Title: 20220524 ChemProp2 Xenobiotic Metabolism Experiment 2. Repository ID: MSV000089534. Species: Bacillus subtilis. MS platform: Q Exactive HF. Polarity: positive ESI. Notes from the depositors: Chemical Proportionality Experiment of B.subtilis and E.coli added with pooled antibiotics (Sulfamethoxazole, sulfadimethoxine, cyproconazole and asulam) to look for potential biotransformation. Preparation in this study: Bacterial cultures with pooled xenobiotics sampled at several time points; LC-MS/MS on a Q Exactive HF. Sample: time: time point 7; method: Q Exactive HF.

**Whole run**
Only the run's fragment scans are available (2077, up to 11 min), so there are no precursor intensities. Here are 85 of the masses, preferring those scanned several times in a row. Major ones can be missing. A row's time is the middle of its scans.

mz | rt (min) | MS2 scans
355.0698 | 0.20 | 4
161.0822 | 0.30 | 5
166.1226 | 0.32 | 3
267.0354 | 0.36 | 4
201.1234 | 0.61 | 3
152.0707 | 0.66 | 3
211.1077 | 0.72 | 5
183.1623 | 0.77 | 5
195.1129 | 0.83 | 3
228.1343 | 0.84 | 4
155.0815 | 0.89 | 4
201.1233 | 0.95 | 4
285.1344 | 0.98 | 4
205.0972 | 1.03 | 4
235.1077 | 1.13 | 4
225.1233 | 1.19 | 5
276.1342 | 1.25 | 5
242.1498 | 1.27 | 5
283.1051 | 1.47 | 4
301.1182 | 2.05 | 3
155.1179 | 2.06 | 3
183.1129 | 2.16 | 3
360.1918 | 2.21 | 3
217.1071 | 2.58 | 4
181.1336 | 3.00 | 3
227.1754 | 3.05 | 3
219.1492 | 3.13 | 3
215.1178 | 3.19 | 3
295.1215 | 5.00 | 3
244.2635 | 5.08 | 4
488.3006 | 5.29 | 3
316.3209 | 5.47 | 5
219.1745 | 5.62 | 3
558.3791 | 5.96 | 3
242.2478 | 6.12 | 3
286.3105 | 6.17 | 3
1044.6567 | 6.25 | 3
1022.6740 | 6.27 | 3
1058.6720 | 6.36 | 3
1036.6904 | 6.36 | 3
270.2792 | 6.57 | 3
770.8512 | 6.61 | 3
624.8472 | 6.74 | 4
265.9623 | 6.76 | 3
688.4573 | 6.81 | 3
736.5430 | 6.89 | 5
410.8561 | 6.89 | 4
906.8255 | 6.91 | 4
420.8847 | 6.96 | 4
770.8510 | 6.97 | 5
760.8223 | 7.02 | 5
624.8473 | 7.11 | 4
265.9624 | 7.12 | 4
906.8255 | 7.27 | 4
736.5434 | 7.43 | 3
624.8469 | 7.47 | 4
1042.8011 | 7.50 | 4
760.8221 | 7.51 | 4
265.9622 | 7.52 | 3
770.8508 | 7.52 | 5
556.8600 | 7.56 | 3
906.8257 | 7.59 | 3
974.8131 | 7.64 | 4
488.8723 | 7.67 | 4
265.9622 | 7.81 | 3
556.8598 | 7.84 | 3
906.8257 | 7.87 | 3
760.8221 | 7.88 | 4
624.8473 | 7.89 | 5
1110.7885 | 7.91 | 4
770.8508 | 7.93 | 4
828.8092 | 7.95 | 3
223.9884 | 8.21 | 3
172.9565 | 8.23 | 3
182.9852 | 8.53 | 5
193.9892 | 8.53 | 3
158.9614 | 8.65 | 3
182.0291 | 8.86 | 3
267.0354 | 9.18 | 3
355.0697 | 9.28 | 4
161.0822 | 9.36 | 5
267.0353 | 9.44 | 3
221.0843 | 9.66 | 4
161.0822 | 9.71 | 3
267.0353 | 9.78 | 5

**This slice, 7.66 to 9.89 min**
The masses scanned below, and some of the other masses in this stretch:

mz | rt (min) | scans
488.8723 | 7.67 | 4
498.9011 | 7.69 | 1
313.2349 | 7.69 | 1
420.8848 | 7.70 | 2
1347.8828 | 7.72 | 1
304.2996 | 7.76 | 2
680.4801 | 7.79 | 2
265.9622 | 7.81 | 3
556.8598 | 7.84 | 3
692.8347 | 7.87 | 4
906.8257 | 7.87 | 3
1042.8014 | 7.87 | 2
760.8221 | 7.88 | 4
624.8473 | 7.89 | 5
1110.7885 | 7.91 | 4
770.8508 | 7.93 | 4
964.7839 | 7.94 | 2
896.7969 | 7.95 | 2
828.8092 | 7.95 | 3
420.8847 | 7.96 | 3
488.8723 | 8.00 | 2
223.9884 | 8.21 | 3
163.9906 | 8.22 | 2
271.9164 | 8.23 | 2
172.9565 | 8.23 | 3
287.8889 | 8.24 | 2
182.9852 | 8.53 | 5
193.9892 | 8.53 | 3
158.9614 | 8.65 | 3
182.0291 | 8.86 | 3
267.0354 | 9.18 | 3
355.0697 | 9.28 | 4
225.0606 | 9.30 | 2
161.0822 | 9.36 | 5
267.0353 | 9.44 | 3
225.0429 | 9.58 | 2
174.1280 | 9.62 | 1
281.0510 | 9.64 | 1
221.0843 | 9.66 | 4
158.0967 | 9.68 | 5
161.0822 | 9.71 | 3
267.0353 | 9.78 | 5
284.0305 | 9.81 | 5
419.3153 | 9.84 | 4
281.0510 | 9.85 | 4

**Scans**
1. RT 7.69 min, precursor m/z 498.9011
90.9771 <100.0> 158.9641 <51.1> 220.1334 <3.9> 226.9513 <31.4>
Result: Reads as salt cluster ion. Confidence 0.96.

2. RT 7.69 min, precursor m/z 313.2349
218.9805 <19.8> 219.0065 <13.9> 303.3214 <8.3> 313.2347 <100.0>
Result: The ion is C16H34NaO4+. This ion alone may not settle the call.

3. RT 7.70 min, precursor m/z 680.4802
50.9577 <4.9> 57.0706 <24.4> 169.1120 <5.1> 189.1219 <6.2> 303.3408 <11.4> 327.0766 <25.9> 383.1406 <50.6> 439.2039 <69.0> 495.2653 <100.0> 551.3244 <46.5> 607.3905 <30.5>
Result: [M+NH4]+ of C42H63O4P, probably Tris(2,4-di-tert-butylphenyl)phosphate, CC(C)(C)c1ccc(OP(=O)(Oc2ccc(C(C)(C)C)cc2C(C)(C)C)Oc2ccc(C(C)(C)C)cc2C(C)(C)C)c(C(C)(C)C)c1. Confidence 0.82. Class: Organic phosphoric acids and derivatives.
Ranked candidates for C42H63O4P [M+NH4]+:
Tris(2,4-di-tert-butylphenyl)phosphate, CC(C)(C)c1ccc(OP(=O)(Oc2ccc(C(C)(C)C)cc2C(C)(C)C)Oc2ccc(C(C)(C)C)cc2C(C)(C)C)c(C(C)(C)C)c1 (0.82)
none of these (0.18)
Peak assignments:
57.0706 = C4H9+ (*C(C)(C)C)
383.1406 = C22H24O4P+
439.2039 = C26H32O4P+
495.2653 = C30H40O4P+
607.3905 = C38H56O4P+ (C4H11N lost)

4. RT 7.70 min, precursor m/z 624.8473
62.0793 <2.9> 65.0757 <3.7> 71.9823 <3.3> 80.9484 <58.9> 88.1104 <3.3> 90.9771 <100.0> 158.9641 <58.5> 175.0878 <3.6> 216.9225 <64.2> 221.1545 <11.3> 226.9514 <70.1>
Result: Reads as inorganic or metal-containing ion. Confidence 0.80.

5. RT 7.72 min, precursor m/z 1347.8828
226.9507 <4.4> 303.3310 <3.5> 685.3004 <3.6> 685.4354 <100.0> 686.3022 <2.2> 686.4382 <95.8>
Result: Comes out with scan 3, and together they fit one molecule, C42H63O4P, as [M+NH4]+ there and [2M+Na]+ here. So this ion is probably C84H126NaO8P2+.

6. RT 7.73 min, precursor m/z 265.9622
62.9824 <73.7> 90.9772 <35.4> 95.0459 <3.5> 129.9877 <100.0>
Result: Reads as inorganic or metal-containing ion. Confidence 0.80.

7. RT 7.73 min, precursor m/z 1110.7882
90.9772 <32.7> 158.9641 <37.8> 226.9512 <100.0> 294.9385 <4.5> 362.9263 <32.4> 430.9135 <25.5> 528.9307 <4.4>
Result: Reads as salt cluster ion. Confidence 0.89.

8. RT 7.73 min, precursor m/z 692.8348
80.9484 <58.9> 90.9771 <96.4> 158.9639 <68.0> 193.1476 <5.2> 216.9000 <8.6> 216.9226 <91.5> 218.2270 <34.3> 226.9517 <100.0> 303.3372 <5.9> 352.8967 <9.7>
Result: Reads as inorganic or metal-containing ion. Confidence 0.80.

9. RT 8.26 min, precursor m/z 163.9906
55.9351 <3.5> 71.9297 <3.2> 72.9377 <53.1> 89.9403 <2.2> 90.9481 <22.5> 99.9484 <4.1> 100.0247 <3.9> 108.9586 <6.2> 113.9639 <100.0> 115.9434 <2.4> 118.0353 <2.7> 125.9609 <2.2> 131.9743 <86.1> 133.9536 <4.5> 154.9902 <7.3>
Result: Reads as inorganic or metal-containing ion. Confidence 0.80.

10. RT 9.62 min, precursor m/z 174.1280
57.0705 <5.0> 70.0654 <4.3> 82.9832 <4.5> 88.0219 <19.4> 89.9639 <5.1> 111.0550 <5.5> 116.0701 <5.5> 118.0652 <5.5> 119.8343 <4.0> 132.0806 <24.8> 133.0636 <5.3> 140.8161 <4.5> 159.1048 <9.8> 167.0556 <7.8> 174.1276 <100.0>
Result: Ion C12H16N+, likely [M+H]+ of C12H15N; structure open.

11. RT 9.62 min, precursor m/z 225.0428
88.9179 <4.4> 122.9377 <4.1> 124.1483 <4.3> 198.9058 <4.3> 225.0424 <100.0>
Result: Reads as inorganic or metal-containing ion. Confidence 0.65.

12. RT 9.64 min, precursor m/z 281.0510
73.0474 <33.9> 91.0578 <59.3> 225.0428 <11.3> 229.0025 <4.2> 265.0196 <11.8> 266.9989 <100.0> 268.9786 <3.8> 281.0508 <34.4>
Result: Reads as siloxane background ion. Confidence 0.95.

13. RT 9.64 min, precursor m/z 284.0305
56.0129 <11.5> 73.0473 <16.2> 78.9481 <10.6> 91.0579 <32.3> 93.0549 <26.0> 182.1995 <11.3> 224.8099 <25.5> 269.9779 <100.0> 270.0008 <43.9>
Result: Reads as inorganic or metal-containing ion. This scan alone may not settle the call. Confidence 0.78.

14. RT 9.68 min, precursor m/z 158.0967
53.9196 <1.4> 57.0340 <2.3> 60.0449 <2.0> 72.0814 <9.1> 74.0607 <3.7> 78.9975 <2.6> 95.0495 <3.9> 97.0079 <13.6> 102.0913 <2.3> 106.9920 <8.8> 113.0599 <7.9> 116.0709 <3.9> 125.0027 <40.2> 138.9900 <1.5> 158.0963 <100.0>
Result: Ion formula probably C11H12N+. May be an in-source fragment.

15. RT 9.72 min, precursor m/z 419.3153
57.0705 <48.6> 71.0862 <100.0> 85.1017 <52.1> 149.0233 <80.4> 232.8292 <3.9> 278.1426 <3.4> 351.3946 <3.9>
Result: Ion C26H43O4+, likely [M+H]+ of C26H42O4; structure open. Confidence 0.98.
Peak assignments:
57.0705 = C4H9+
71.0862 = C5H11+
85.1017 = C6H13+
149.0233 = C8H5O3+

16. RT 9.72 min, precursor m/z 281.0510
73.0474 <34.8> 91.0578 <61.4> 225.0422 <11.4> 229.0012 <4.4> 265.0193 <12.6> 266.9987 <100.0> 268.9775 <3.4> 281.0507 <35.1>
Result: Reads as siloxane background ion. Confidence 0.95.

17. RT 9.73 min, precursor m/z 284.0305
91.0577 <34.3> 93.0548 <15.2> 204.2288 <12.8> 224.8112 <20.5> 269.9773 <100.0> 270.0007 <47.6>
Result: Reads as inorganic or metal-containing ion. This scan alone may not settle the call. Confidence 0.63.

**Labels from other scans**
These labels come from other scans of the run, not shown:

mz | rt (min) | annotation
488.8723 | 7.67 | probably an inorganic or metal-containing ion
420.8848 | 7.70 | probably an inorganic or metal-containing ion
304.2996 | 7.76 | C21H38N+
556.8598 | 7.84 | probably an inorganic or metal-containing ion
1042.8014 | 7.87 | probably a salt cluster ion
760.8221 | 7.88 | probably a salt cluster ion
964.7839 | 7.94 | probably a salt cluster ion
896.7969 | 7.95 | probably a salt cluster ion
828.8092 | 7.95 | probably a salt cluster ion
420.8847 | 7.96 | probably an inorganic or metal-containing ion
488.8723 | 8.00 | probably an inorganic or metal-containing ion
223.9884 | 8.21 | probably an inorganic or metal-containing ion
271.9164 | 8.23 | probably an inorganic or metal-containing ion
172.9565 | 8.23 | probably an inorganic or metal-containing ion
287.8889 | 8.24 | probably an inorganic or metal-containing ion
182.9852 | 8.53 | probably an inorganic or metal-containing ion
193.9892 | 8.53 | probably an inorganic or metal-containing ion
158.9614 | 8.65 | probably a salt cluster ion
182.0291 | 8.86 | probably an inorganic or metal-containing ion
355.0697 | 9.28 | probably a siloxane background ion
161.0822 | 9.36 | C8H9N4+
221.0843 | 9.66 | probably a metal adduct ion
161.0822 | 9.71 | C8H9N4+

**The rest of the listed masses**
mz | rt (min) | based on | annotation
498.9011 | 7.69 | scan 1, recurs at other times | probably a salt cluster ion (perhaps background, or a peak's tail)
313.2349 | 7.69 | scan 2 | probably C16H34NaO4+
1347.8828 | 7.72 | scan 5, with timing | probably [2M+Na]+ of the molecule that gives 680.4801 (likely Tris(2,4-di-tert-butylphenyl)phosphate), usually a lab contaminant
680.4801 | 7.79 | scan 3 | likely Tris(2,4-di-tert-butylphenyl)phosphate, C42H63O4P [M+NH4]+, usually a lab contaminant
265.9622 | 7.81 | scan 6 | probably an inorganic or metal-containing ion
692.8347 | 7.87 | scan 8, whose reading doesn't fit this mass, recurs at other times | not assigned (perhaps background, or a peak's tail)
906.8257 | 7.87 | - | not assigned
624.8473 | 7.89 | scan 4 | probably an inorganic or metal-containing ion
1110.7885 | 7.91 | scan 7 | probably a salt cluster ion
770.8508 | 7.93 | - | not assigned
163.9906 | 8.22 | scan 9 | probably an inorganic or metal-containing ion
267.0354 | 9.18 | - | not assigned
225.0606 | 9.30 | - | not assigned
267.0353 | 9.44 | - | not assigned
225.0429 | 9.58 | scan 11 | probably an inorganic or metal-containing ion
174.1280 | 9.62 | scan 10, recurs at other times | probably C12H15N [M+H]+ (perhaps background, or a peak's tail)
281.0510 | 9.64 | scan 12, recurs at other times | probably a siloxane background ion (perhaps background, or a peak's tail)
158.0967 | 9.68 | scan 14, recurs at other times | tentatively C11H12N+ (perhaps background, or a peak's tail)
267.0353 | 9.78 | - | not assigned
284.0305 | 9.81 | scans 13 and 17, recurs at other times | probably an inorganic or metal-containing ion (perhaps background, or a peak's tail)
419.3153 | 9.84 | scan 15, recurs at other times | probably C26H42O4 [M+H]+ (perhaps background, or a peak's tail)
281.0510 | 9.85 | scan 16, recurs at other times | probably a siloxane background ion (perhaps background, or a peak's tail)

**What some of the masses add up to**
- At 7.79 min, 2 masses probably come from one molecule, likely Tris(2,4-di-tert-butylphenyl)phosphate (C42H63O4P), usually a lab contaminant: 680.4801 [M+NH4]+ and 1347.8828 [2M+Na]+.